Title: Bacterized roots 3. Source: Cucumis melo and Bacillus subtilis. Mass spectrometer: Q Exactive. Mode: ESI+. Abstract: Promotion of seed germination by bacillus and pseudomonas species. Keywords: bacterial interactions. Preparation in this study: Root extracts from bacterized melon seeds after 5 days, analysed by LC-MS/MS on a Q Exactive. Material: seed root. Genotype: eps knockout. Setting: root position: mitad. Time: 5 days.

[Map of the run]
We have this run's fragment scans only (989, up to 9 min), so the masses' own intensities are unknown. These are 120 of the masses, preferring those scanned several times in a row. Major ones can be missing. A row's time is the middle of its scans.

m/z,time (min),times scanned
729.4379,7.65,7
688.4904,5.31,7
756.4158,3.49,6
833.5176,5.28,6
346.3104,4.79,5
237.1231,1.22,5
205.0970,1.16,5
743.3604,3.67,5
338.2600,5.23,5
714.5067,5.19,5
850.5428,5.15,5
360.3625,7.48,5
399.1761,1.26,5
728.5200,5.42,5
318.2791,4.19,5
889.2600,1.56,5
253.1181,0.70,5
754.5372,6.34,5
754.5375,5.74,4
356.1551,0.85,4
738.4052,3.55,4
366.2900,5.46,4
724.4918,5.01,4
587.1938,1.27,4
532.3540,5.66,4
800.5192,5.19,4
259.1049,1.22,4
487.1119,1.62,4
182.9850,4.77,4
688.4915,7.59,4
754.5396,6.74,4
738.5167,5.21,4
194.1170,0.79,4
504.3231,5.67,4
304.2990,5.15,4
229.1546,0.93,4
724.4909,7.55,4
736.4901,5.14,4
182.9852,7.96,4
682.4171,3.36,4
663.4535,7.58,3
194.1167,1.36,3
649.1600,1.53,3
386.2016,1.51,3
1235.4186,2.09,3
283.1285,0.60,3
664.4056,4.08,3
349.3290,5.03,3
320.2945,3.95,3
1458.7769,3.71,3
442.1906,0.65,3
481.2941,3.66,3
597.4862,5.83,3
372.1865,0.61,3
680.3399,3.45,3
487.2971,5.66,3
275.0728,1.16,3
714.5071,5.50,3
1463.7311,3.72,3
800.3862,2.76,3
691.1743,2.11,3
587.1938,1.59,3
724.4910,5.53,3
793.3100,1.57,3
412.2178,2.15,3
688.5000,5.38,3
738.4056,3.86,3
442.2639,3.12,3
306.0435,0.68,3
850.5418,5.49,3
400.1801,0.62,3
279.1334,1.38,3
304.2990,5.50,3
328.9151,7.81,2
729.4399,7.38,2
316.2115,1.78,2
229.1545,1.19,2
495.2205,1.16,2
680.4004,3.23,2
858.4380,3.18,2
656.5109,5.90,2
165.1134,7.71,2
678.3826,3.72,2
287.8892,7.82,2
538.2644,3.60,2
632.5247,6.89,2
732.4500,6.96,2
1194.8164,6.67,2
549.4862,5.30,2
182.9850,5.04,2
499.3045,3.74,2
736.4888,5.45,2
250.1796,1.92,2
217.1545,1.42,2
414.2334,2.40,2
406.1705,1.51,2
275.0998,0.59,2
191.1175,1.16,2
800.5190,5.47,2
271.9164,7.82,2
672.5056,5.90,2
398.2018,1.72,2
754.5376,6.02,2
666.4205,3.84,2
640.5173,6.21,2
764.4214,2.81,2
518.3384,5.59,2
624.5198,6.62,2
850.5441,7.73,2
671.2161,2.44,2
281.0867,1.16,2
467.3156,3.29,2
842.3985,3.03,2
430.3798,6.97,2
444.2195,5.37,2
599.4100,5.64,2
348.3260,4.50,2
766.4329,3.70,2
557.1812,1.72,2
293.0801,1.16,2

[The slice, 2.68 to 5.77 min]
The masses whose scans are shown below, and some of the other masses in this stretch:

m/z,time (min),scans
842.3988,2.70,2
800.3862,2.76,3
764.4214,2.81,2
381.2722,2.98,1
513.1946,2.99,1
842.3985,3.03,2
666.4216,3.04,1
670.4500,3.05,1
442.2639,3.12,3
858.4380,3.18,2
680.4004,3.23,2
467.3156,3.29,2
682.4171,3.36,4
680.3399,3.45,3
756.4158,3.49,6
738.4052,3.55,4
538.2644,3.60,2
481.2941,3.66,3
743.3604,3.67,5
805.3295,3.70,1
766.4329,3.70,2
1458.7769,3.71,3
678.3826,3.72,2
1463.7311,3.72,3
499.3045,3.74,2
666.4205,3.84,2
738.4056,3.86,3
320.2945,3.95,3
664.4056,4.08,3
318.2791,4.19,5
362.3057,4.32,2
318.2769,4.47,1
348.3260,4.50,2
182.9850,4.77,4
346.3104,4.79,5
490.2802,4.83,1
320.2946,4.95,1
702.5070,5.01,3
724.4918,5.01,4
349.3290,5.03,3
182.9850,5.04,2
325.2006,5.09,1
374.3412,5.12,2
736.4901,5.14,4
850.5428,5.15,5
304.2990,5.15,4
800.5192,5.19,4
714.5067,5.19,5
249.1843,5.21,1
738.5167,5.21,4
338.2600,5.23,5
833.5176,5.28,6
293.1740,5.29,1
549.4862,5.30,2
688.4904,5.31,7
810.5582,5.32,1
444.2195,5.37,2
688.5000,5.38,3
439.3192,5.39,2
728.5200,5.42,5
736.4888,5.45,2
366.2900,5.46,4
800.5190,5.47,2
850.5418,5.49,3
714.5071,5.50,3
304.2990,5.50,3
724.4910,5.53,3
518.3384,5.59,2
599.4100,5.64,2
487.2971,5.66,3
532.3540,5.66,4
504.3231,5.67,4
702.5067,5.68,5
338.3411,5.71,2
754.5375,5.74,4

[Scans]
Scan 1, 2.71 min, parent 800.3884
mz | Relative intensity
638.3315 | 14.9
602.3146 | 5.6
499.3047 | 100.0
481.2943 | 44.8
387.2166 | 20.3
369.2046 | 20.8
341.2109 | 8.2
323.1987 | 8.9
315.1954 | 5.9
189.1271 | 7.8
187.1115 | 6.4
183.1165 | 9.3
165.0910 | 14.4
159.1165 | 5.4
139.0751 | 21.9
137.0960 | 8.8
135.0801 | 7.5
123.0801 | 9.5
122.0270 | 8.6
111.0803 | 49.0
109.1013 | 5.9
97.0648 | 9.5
Ion C39H62NO14S+, likely [M+H]+ of C39H61NO14S; structure open. Class: Steroids and steroid derivatives.
Peak formulas, by exact mass:
- m/z 638.3315 C36H48NO9+
- m/z 499.3047 C30H43O6+
- m/z 481.2943 C30H41O5+
- m/z 387.2166 C23H31O5+
- m/z 369.2046 C23H29O4+
- m/z 341.2109 C22H29O3+
- m/z 323.1987 C22H27O2+
- m/z 315.1954 C20H27O3+
- m/z 189.1271 C13H17O+
- m/z 187.1115 C13H15O+
- m/z 183.1165 C14H15+
- m/z 165.0910 C10H13O2+
- m/z 159.1165 C12H15+
- m/z 139.0751 C8H11O2+
- m/z 137.0960 C9H13O+
- m/z 135.0801 C9H11O+
- m/z 123.0801 C8H11O+
- m/z 122.0270 C3H8NO2S+
- m/z 111.0803 C7H11O+
- m/z 109.1013 C8H13+
- m/z 97.0648 C6H9O+
Candidates for C39H61NO14S [M+H]+, with the chance of each:
- CC1(C)C(=O)C(OC2OC(CO)C(O)C(O)C2O)CC2C1=CCC1C2(C)C(=O)CC2(C)C(C(C)(O)C(=O)CC(SCC(N)C(=O)O)C(C)(C)O)C(O)CC12C (in silico): 0.14
- other: 0.86

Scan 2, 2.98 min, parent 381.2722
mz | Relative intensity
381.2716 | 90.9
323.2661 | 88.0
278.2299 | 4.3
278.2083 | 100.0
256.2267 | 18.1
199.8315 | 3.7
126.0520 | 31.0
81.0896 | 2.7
Tentative composition C19H38N2NaO4+. Class: Carboxylic acids and derivatives.
Peak formulas, by exact mass:
- m/z 381.2716 C19H38N2NaO4+ precursor
- m/z 323.2661 C17H36N2NaO2+ loss of C2H2O2
- m/z 278.2083 C15H29NNaO2+ loss of C4H9NO2
- m/z 256.2267 C15H30NO2+ loss of C4H8NNaO2
- m/z 126.0520 C4H9NNaO2+

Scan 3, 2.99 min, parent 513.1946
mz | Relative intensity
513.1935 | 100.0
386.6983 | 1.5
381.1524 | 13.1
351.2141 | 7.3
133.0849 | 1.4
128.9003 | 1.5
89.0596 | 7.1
Tentative composition C22H34NaO12+. This scan alone may not settle the call.
Peak formulas, by exact mass:
- m/z 513.1935 C22H34NaO12+ precursor
- m/z 381.1524 C17H26NaO8+ loss of C5H8O4
- m/z 351.2141 C18H32NaO5+ loss of C4H2O7
- m/z 133.0849 C6H13O3+
- m/z 89.0596 C4H9O2+

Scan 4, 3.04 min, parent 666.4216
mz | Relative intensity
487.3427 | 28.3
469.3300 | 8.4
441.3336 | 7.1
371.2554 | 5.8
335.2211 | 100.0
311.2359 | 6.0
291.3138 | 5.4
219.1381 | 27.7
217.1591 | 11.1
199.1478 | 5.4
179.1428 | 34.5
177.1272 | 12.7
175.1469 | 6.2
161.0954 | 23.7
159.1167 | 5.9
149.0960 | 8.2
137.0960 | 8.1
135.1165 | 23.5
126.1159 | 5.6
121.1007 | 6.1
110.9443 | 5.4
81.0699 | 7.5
Ion C36H60NO10+, likely [M+NH4]+ of C36H56O10; structure open. This scan alone may not settle the call.
Peak formulas, by exact mass:
- m/z 487.3427 C30H47O5+ loss of C6H13NO5
- m/z 469.3300 C30H45O4+ loss of C6H15NO6
- m/z 441.3336 C29H45O3+
- m/z 335.2211 C20H31O4+
- m/z 311.2359 C22H31O+
- m/z 219.1381 C14H19O2+
- m/z 217.1591 C15H21O+
- m/z 199.1478 C15H19+
- m/z 179.1428 C12H19O+
- m/z 177.1272 C12H17O+
- m/z 161.0954 C11H13O+
- m/z 159.1167 C12H15+
- m/z 149.0960 C10H13O+
- m/z 137.0960 C9H13O+
- m/z 135.1165 C10H15+
- m/z 121.1007 C9H13+
- m/z 81.0699 C6H9+

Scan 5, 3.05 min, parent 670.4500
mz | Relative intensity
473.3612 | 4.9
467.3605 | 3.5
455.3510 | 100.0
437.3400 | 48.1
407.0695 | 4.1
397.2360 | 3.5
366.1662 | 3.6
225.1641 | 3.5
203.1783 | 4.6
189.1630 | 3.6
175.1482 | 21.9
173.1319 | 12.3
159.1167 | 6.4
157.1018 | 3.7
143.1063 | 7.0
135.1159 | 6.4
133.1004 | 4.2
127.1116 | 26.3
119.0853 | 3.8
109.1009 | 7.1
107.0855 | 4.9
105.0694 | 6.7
Ion C36H64NO10+, likely [M+NH4]+ of C36H60O10; structure open. Some main peaks are unassigned, so the spectrum may be mixed.

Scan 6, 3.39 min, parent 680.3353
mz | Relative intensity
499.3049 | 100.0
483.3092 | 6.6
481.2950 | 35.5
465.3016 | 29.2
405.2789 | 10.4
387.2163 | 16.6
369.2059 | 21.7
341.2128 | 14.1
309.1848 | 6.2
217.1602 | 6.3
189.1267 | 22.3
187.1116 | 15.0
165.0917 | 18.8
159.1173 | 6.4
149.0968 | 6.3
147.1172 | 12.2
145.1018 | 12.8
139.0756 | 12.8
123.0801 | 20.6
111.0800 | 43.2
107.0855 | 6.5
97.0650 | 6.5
Low-mass fragments fit 159.1173 C12H15+, 147.1172 C11H15+, 145.1018 C11H13+, 139.0756 C8H11O2+, 107.0855 C8H11+, 97.0650 C6H9O+. Formula: undetermined. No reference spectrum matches.

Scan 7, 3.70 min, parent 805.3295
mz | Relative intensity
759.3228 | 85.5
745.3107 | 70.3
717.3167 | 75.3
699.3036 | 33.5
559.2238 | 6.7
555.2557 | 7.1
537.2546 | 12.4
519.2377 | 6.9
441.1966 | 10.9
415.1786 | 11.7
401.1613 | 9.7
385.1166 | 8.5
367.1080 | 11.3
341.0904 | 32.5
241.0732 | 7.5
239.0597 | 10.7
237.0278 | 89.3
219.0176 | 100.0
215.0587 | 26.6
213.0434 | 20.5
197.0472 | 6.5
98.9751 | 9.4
Neutral losses: CH2O2 to 759.3228, C2H4O2 to 745.3107. Formula: undetermined. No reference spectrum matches.

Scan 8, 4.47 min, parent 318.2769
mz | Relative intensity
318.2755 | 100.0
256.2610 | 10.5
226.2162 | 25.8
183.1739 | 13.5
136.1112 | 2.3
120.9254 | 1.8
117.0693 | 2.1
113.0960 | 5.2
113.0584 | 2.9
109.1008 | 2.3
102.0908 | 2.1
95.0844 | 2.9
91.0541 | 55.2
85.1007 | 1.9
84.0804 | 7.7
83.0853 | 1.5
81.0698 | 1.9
Low-mass fragments fit 113.0960 C7H13O+, 91.0541 C7H7+, 84.0804 C5H10N+. Commonly read as 91.0541 (benzyl or tropylium), though other structures fit. Formula: undetermined. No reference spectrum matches.

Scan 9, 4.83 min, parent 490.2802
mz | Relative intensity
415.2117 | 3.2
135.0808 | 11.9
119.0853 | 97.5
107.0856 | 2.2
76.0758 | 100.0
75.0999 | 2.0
Ranked ion formulas (unconfirmed): C27H40NO7+ 0.74. Assuming C27H40NO7+: fragment formulas: 135.0808 C9H11O+, 119.0853 C9H11+. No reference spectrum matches.

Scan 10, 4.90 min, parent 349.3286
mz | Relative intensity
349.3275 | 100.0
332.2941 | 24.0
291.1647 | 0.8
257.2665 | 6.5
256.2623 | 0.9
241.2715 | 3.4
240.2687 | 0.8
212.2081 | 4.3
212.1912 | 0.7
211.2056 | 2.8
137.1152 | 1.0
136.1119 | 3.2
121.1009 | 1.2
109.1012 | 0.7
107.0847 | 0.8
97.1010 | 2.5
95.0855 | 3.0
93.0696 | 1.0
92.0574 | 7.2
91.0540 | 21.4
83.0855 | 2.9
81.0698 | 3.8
Tentative composition C23H42NO+. What was isolated is the M+1 isotope of that ion.

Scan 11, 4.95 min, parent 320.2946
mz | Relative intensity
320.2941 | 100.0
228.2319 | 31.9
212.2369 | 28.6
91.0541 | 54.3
Ion C21H38NO+, likely [M]+ of C21H38NO; structure open. Class: Benzene and substituted derivatives.
Peak formulas, by exact mass:
- m/z 320.2941 C21H38NO+ precursor
- m/z 228.2319 C14H30NO+ loss of C7H8
- m/z 212.2369 C14H30N+ loss of C7H8O
- m/z 91.0541 C7H7+

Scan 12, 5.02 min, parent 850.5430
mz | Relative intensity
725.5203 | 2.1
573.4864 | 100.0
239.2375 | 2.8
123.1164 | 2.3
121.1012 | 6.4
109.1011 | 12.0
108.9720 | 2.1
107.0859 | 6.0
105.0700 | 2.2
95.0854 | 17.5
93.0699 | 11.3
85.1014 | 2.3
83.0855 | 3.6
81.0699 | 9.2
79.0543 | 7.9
PI 34:3, C43H77O13P, [M+NH4]+; phosphatidylinositol by its class-specific fragments.
Peak formulas, by exact mass:
- m/z 573.4864 C37H65O4+
- m/z 121.1012 C9H13+
- m/z 109.1011 C8H13+
- m/z 107.0859 C8H11+
- m/z 95.0854 C7H11+
- m/z 93.0699 C7H9+
- m/z 81.0699 C6H9+
- m/z 79.0543 C6H7+

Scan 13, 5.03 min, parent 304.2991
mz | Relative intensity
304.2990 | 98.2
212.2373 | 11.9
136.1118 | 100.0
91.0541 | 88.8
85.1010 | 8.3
Ion C21H38N+, likely [M]+ of C21H38N; structure open. Class: Benzene and substituted derivatives.
Peak formulas, by exact mass:
- m/z 304.2990 C21H38N+ precursor
- m/z 212.2373 C14H30N+ loss of C7H8
- m/z 136.1118 C9H14N+ loss of C12H24
- m/z 91.0541 C7H7+
- m/z 85.1010 C6H13+

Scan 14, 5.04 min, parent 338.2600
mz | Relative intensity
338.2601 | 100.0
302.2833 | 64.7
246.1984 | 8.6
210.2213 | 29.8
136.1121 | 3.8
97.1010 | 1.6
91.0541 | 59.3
Ion formula C21H37ClN+; adduct and structure open. Class: Benzene and substituted derivatives.
Peak formulas, by exact mass:
- m/z 338.2601 C21H37ClN+ precursor
- m/z 302.2833 C21H36N+ loss of HCl
- m/z 246.1984 C14H29ClN+ loss of C7H8
- m/z 210.2213 C14H28N+ loss of C7H9Cl
- m/z 136.1121 C9H14N+
- m/z 91.0541 C7H7+

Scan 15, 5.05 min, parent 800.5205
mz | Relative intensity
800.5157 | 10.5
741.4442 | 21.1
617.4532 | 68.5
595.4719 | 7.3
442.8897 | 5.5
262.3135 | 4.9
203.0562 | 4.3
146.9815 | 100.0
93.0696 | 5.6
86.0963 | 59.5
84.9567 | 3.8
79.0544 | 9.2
Ion C44H76NNaO8P+, likely [M+Na]+ of C44H76NO8P; structure open. Class: Glycerophospholipids.
Peak formulas, by exact mass:
- m/z 800.5157 C44H76NNaO8P+ precursor
- m/z 741.4442 C41H67NaO8P+ loss of C3H9N
- m/z 146.9815 C2H5NaO4P+
- m/z 93.0696 C7H9+
- m/z 86.0963 C5H12N+
- m/z 79.0544 C6H7+

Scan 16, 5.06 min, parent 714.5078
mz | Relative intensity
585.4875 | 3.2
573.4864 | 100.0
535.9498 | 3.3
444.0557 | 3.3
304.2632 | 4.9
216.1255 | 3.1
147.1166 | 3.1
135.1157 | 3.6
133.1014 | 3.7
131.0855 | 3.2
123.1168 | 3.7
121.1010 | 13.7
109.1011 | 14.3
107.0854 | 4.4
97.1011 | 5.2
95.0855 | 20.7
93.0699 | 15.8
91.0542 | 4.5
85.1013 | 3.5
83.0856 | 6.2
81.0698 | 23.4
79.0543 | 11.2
[M+H]+ of PE 34:3, C39H72NO8P (rule-based lipid annotation).
Peak formulas, by exact mass:
- m/z 573.4864 C37H65O4+ loss of C2H8NO4P
- m/z 304.2632 C20H34NO+
- m/z 121.1010 C9H13+
- m/z 109.1011 C8H13+
- m/z 107.0854 C8H11+
- m/z 97.1011 C7H13+
- m/z 95.0855 C7H11+
- m/z 93.0699 C7H9+
- m/z 91.0542 C7H7+
- m/z 83.0856 C6H11+
- m/z 81.0698 C6H9+
- m/z 79.0543 C6H7+

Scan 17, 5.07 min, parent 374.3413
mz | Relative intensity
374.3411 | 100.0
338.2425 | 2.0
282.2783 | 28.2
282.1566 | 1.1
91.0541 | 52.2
Ion C25H44NO+, likely [M]+ of C25H44NO; structure open. Class: Benzene and substituted derivatives.
Peak formulas, by exact mass:
- m/z 374.3411 C25H44NO+ precursor
- m/z 282.2783 C18H36NO+ loss of C7H8
- m/z 91.0541 C7H7+
Candidates for C25H44NO [M]+, with the chance of each:
- benzyl-hexadecanoyl-dimethylazanium, CCCCCCCCCCCCCCCC(=O)[N+](C)(C)Cc1ccccc1: 0.49
- CC(=O)CCCCCCCCCCCCCC[N+](C)(C)Cc1ccccc1 (in silico): 0.04
- other: 0.47

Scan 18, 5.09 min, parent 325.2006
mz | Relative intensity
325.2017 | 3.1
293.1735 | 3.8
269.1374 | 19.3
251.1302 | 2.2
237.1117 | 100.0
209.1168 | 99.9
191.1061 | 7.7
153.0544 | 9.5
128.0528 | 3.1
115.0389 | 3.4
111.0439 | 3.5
Ion C18H29O5+, likely [M+H]+ of C18H28O5; structure open.
Peak formulas, by exact mass:
- m/z 325.2017 C18H29O5+ precursor
- m/z 269.1374 C14H21O5+ loss of C4H8
- m/z 237.1117 C13H17O4+ loss of C5H12O
- m/z 209.1168 C12H17O3+ loss of C6H12O2
- m/z 191.1061 C12H15O2+ loss of C6H14O3
- m/z 153.0544 C8H9O3+ loss of C10H20O2

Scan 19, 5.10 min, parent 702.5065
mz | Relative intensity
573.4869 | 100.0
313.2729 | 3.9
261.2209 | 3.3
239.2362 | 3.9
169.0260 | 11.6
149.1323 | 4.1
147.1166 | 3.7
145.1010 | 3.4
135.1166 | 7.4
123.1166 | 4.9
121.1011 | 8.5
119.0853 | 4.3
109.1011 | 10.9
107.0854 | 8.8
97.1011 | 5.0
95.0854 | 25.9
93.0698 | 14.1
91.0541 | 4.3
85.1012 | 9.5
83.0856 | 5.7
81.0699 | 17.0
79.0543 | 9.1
Ion formula C38H73NO8P+; adduct and structure open. Class: Glycerophospholipids.
Peak formulas, by exact mass:
- m/z 573.4869 C37H65O4+
- m/z 169.0260 C4H10O5P+
- m/z 149.1323 C11H17+
- m/z 135.1166 C10H15+
- m/z 123.1166 C9H15+
- m/z 121.1011 C9H13+
- m/z 119.0853 C9H11+
- m/z 109.1011 C8H13+
- m/z 107.0854 C8H11+
- m/z 97.1011 C7H13+
- m/z 95.0854 C7H11+
- m/z 93.0698 C7H9+
- m/z 91.0541 C7H7+
- m/z 85.1012 C6H13+
- m/z 83.0856 C6H11+
- m/z 81.0699 C6H9+
- m/z 79.0543 C6H7+

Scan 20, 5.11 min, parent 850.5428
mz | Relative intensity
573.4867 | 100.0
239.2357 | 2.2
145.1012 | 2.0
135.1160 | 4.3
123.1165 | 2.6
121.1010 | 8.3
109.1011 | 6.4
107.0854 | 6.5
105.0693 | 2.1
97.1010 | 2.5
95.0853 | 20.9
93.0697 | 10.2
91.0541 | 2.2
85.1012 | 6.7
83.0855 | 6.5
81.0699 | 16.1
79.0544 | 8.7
Level 3: PI 34:3 | C43H77O13P | [M+NH4]+.
Peak formulas, by exact mass:
- m/z 573.4867 C37H65O4+
- m/z 135.1160 C10H15+
- m/z 121.1010 C9H13+
- m/z 109.1011 C8H13+
- m/z 107.0854 C8H11+
- m/z 95.0853 C7H11+
- m/z 93.0697 C7H9+
- m/z 85.1012 C6H13+
- m/z 83.0855 C6H11+
- m/z 81.0699 C6H9+
- m/z 79.0544 C6H7+

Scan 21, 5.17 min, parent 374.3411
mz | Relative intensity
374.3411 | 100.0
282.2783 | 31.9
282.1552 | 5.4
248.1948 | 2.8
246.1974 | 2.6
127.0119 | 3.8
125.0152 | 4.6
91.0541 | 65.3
Ion C25H44NO+, likely [M]+ of C25H44NO; structure open. Class: Benzene and substituted derivatives.
Peak formulas, by exact mass:
- m/z 374.3411 C25H44NO+ precursor
- m/z 282.2783 C18H36NO+ loss of C7H8
- m/z 91.0541 C7H7+
Candidates for C25H44NO [M]+, with the chance of each:
- benzyl-hexadecanoyl-dimethylazanium, CCCCCCCCCCCCCCCC(=O)[N+](C)(C)Cc1ccccc1: 0.49
- CC(=O)CCCCCCCCCCCCCC[N+](C)(C)Cc1ccccc1 (in silico): 0.04
- other: 0.47

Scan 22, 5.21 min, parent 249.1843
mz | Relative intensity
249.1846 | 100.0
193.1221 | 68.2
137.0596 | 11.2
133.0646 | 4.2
[M+H]+ of C16H24O2; best candidate, uncertain: 3',5'-Bis(tert-butyl)-4'-hydroxyacetophenone, CC(=O)c1cc(C(C)(C)C)c(O)c(C(C)(C)C)c1.
Peak formulas, by exact mass:
- m/z 249.1846 C16H25O2+ precursor
- m/z 193.1221 C12H17O2+ loss of C4H8
- m/z 137.0596 C8H9O2+ loss of C8H16
- m/z 133.0646 C9H9O+ loss of C7H16O
Candidates for C16H24O2 [M+H]+, with the chance of each:
- 3',5'-Bis(tert-butyl)-4'-hydroxyacetophenone, CC(=O)c1cc(C(C)(C)C)c(O)c(C(C)(C)C)c1: 0.59
- 2,5-bis(3-methylbutyl)cyclohexa-2,5-diene-1,4-dione, CC(C)CCC1=CC(=O)C(CCC(C)C)=CC1=O: 0.05
- 1-(3,5-dibutyl-4-hydroxyphenyl)ethanone, CCCCc1cc(C(C)=O)cc(CCCC)c1O: 0.03
- other: 0.33

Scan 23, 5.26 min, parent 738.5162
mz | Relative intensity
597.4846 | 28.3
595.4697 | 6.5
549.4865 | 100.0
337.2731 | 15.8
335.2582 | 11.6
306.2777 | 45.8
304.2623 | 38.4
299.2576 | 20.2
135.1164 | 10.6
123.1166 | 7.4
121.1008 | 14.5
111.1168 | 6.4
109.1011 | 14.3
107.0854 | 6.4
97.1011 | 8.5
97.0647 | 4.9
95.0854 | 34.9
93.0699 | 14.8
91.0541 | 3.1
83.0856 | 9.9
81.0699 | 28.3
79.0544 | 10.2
Low-mass fragments fit 135.1164 C10H15+, 123.1166 C9H15+, 121.1008 C9H13+, 111.1168 C8H15+, 109.1011 C8H13+, 107.0854 C8H11+, 97.1011 C7H13+, 95.0854 C7H11+, 93.0699 C7H9+, 83.0856 C6H11+, 81.0699 C6H9+, 79.0544 C6H7+. Ranked ion formulas (unconfirmed): C41H72NO10+ 0.40. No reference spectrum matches.

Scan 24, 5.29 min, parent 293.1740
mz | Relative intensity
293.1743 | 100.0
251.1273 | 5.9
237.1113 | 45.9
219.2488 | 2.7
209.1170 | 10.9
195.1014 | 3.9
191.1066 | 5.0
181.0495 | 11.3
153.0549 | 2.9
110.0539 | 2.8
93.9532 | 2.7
Ion C17H25O4+, likely [M+H]+ of C17H24O4; structure open.
Peak formulas, by exact mass:
- m/z 293.1743 C17H25O4+ precursor
- m/z 251.1273 C14H19O4+ loss of C3H6
- m/z 237.1113 C13H17O4+ loss of C4H8
- m/z 209.1170 C12H17O3+ loss of C5H8O
- m/z 195.1014 C11H15O3+ loss of C6H10O
- m/z 191.1066 C12H15O2+ loss of C5H10O2
- m/z 181.0495 C9H9O4+ loss of C8H16
- m/z 153.0549 C8H9O3+ loss of C9H16O

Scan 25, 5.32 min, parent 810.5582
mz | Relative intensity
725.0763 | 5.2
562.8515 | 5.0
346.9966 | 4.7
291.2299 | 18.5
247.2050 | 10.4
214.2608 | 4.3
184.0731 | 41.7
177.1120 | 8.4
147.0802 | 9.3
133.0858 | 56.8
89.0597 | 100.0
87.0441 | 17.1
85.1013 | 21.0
Low-mass fragments fit 133.0858 C6H13O3+, 89.0597 C4H9O2+, 87.0441 C4H7O2+, 85.1013 C6H13+. Commonly read as 133.0858 (polyethylene glycol unit), 89.0597 (polyethylene glycol unit), though other structures fit. Formula: undetermined. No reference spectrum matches.

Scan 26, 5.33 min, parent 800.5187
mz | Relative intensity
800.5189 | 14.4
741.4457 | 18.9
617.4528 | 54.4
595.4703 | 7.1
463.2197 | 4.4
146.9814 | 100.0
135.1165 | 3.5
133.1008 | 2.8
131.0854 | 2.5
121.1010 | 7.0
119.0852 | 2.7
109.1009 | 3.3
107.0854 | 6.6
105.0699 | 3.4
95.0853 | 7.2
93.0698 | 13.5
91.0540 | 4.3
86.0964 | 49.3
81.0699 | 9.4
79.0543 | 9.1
Ion C44H76NNaO8P+, likely [M+Na]+ of C44H76NO8P; structure open. Class: Glycerophospholipids.
Peak formulas, by exact mass:
- m/z 800.5189 C44H76NNaO8P+ precursor
- m/z 741.4457 C41H67NaO8P+ loss of C3H9N
- m/z 146.9814 C2H5NaO4P+
- m/z 121.1010 C9H13+
- m/z 107.0854 C8H11+
- m/z 95.0853 C7H11+
- m/z 93.0698 C7H9+
- m/z 91.0540 C7H7+
- m/z 86.0964 C5H12N+
- m/z 81.0699 C6H9+
- m/z 79.0543 C6H7+

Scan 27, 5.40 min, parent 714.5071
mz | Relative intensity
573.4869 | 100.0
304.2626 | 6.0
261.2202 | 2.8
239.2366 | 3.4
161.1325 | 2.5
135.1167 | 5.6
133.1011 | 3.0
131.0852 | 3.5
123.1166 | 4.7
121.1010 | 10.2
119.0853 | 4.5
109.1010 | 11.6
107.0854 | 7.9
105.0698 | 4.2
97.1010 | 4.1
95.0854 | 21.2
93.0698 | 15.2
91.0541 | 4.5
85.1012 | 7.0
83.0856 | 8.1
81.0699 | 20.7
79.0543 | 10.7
phosphatidylethanolamine; PE 34:3; C39H72NO8P; [M+H]+.
Peak formulas, by exact mass:
- m/z 573.4869 C37H65O4+ loss of C2H8NO4P
- m/z 304.2626 C20H34NO+
- m/z 135.1167 C10H15+
- m/z 123.1166 C9H15+
- m/z 121.1010 C9H13+
- m/z 119.0853 C9H11+
- m/z 109.1010 C8H13+
- m/z 107.0854 C8H11+
- m/z 105.0698 C8H9+
- m/z 97.1010 C7H13+
- m/z 95.0854 C7H11+
- m/z 93.0698 C7H9+
- m/z 91.0541 C7H7+
- m/z 85.1012 C6H13+
- m/z 83.0856 C6H11+
- m/z 81.0699 C6H9+
- m/z 79.0543 C6H7+

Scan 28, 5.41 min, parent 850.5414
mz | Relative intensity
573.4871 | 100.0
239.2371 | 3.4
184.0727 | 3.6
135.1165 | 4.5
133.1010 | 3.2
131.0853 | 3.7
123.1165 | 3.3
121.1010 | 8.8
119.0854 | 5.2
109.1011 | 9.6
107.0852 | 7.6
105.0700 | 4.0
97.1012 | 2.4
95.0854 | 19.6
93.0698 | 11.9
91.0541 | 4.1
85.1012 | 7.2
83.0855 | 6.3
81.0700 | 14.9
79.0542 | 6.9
[M+NH4]+ of PI 34:3, C43H77O13P (rule-based lipid annotation).
Peak formulas, by exact mass:
- m/z 573.4871 C37H65O4+
- m/z 135.1165 C10H15+
- m/z 121.1010 C9H13+
- m/z 119.0854 C9H11+
- m/z 109.1011 C8H13+
- m/z 107.0852 C8H11+
- m/z 95.0854 C7H11+
- m/z 93.0698 C7H9+
- m/z 91.0541 C7H7+
- m/z 85.1012 C6H13+
- m/z 83.0855 C6H11+
- m/z 81.0700 C6H9+
- m/z 79.0542 C6H7+

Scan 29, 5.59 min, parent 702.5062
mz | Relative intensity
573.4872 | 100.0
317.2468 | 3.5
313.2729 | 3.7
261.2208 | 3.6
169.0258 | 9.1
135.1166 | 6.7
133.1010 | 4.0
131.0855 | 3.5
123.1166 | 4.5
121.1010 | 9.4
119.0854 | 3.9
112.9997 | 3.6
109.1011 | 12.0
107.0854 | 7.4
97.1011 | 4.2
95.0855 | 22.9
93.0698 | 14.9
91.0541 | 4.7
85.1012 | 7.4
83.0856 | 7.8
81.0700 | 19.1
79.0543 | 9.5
Ion formula C38H73NO8P+; adduct and structure open. Class: Glycerophospholipids.
Peak formulas, by exact mass:
- m/z 573.4872 C37H65O4+
- m/z 169.0258 C4H10O5P+
- m/z 135.1166 C10H15+
- m/z 133.1010 C10H13+
- m/z 123.1166 C9H15+
- m/z 121.1010 C9H13+
- m/z 109.1011 C8H13+
- m/z 107.0854 C8H11+
- m/z 97.1011 C7H13+
- m/z 95.0855 C7H11+
- m/z 93.0698 C7H9+
- m/z 91.0541 C7H7+
- m/z 85.1012 C6H13+
- m/z 83.0856 C6H11+
- m/z 81.0700 C6H9+
- m/z 79.0543 C6H7+

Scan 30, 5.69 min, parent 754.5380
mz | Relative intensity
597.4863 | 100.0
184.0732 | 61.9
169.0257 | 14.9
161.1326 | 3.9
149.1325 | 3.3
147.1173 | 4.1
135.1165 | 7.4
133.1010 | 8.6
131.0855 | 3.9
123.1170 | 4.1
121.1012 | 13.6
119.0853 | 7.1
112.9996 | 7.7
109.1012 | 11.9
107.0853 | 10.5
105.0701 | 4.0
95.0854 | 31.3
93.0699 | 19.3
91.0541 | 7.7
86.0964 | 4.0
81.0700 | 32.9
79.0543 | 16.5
[M+H]+ of PC 34:4, C42H76NO8P (rule-based lipid annotation).
Peak formulas, by exact mass:
- m/z 184.0732 C5H15NO4P+
- m/z 169.0257 C4H10O5P+
- m/z 147.1173 C11H15+
- m/z 135.1165 C10H15+
- m/z 133.1010 C10H13+
- m/z 123.1170 C9H15+
- m/z 121.1012 C9H13+
- m/z 119.0853 C9H11+
- m/z 112.9996 CH6O4P+
- m/z 109.1012 C8H13+
- m/z 107.0853 C8H11+
- m/z 95.0854 C7H11+
- m/z 93.0699 C7H9+
- m/z 91.0541 C7H7+
- m/z 81.0700 C6H9+
- m/z 79.0543 C6H7+

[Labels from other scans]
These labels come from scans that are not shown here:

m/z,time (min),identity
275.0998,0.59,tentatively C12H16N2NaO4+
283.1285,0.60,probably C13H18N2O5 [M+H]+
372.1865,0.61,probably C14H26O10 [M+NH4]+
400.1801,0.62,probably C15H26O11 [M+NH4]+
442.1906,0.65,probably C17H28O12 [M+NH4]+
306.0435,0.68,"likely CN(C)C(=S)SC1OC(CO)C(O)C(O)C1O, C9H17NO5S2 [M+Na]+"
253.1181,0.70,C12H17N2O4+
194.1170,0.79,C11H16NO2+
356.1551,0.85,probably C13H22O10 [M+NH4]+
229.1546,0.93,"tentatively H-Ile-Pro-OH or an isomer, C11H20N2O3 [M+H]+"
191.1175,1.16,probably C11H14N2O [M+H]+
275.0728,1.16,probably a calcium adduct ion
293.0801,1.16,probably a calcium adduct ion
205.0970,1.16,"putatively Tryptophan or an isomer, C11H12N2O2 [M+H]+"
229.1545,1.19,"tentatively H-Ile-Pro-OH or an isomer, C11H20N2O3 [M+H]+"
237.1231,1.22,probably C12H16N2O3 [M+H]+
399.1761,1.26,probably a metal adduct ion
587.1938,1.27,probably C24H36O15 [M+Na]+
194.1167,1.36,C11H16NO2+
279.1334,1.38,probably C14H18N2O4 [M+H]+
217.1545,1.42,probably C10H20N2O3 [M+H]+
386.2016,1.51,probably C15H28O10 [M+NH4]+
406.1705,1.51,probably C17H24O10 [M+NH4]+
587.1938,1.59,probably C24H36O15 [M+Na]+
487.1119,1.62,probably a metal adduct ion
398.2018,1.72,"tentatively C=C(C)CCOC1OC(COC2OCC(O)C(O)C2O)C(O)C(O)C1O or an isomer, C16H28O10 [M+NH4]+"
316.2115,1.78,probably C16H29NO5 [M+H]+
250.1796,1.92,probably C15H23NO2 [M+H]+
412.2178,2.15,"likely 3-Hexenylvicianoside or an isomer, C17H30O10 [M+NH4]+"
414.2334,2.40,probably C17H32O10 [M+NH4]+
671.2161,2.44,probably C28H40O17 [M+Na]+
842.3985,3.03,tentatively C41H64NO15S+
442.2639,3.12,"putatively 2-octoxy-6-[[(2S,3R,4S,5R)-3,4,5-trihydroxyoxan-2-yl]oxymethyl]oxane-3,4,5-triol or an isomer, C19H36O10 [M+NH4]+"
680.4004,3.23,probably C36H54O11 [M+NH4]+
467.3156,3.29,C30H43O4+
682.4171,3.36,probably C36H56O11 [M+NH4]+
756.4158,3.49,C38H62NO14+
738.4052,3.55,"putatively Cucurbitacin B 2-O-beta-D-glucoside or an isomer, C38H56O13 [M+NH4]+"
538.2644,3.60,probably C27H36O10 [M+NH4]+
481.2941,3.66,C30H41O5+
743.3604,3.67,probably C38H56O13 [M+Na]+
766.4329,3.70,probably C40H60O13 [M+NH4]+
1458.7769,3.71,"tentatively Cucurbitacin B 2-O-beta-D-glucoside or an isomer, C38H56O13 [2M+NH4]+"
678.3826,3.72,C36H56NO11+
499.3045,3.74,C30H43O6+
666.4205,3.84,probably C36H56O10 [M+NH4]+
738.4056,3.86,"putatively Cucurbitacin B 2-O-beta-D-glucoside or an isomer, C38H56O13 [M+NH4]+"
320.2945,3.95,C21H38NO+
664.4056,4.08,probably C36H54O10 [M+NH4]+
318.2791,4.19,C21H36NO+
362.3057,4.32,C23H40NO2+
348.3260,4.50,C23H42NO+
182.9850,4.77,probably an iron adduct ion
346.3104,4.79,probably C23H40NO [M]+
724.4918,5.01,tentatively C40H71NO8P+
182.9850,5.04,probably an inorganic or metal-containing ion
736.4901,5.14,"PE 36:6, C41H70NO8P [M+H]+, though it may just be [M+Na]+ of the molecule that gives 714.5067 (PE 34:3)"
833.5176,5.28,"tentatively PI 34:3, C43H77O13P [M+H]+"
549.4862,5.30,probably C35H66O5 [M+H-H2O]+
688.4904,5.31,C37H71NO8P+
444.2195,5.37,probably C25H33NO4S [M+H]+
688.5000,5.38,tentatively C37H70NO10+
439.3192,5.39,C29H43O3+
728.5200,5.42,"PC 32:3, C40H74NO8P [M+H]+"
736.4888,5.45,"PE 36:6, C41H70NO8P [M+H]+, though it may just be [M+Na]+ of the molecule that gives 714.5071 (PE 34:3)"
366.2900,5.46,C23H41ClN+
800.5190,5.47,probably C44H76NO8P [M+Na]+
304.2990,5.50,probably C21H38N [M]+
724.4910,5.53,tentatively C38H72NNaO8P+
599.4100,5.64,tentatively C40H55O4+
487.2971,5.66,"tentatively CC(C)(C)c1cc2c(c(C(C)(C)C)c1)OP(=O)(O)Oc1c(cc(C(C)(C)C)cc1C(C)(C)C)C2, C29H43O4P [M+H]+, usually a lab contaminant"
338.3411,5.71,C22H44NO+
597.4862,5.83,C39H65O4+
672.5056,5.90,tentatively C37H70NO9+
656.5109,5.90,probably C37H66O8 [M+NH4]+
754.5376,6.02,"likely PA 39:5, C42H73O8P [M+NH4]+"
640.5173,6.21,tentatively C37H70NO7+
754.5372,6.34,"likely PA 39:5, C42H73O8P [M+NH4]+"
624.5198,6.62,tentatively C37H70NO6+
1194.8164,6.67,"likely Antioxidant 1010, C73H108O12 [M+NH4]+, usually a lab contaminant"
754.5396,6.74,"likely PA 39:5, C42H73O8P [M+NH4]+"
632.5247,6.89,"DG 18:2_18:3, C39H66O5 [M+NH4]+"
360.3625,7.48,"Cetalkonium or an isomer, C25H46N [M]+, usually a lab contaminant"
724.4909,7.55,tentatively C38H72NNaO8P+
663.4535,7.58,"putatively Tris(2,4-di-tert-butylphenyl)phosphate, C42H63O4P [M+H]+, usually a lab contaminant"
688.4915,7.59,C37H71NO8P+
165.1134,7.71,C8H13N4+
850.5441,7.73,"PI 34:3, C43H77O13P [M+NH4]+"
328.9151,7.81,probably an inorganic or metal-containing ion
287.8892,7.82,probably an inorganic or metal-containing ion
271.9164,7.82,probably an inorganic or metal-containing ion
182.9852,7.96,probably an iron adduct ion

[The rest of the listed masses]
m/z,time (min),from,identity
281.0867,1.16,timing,probably [M+2Na-H]+ of the molecule that gives 237.1231 (C12H16N2O3)
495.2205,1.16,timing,probably [2M+Na]+ of the molecule that gives 237.1231 (C12H16N2O3)
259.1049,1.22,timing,probably [M+Na]+ of the molecule that gives 237.1231 (C12H16N2O3)
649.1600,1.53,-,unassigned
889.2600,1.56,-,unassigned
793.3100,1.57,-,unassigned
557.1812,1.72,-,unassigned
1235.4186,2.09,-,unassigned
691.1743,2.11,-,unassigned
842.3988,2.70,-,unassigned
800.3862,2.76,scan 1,probably C39H61NO14S [M+H]+
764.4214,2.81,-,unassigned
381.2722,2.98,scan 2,tentatively C19H38N2NaO4+
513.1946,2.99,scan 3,tentatively C22H34NaO12+
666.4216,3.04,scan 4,probably C36H56O10 [M+NH4]+
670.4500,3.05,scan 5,probably C36H60O10 [M+NH4]+ (the spectrum may be mixed)
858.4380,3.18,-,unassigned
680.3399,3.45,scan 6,unassigned
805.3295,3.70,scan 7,unassigned
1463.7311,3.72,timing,probably [2M+Na]+ of the molecule that gives 1458.7769 (tentatively Cucurbitacin B 2-O-beta-D-glucoside or an isomer)
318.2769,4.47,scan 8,unassigned
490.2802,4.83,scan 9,unassigned
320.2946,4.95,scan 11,probably C21H38NO [M]+
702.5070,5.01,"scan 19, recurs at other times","C38H73NO8P+ (perhaps background, or a peak's tail)"
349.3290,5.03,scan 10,perhaps an isotope peak of C23H42NO+
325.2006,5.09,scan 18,probably C18H28O5 [M+H]+
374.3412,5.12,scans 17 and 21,probably C25H44NO [M]+
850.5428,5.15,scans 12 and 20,"PI 34:3, C43H77O13P [M+NH4]+"
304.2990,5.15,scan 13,probably C21H38N [M]+
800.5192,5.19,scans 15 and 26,probably C44H76NO8P [M+Na]+
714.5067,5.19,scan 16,"PE 34:3, C39H72NO8P [M+H]+"
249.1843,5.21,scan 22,"tentatively 3',5'-Bis(tert-butyl)-4'-hydroxyacetophenone, C16H24O2 [M+H]+, usually a lab contaminant"
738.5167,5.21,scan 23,unassigned
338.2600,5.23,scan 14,C21H37ClN+
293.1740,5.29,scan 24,probably C17H24O4 [M+H]+
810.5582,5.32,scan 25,unassigned
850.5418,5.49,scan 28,"PI 34:3, C43H77O13P [M+NH4]+"
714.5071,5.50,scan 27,"PE 34:3, C39H72NO8P [M+H]+"
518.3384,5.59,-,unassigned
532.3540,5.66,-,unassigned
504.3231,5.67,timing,"probably [M+NH4]+ of the molecule that gives 487.2971 (C29H43O4P), usually a lab contaminant"
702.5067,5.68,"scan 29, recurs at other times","C38H73NO8P+ (perhaps background, or a peak's tail)"
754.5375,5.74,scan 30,"PC 34:4, C42H76NO8P [M+H]+"
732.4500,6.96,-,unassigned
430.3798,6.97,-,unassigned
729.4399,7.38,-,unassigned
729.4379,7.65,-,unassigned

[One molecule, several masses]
- At 1.22 min, 4 masses probably come from one molecule, C12H16N2O3: 237.1231 [M+H]+, 259.1049 [M+Na]+, 281.0867 [M+2Na-H]+ and 495.2205 [2M+Na]+.
- At 3.71 min, 2 masses probably come from one molecule, tentatively Cucurbitacin B 2-O-beta-D-glucoside or an isomer (C38H56O13): 1458.7769 [2M+NH4]+ and 1463.7311 [2M+Na]+.
- At 5.66 min, 2 masses probably come from one molecule, tentatively CC(C)(C)c1cc2c(c(C(C)(C)C)c1)OP(=O)(O)Oc1c(cc(C(C)(C)C)cc1C(C)(C)C)C2 (C29H43O4P), usually a lab contaminant: 487.2971 [M+H]+ and 504.3231 [M+NH4]+.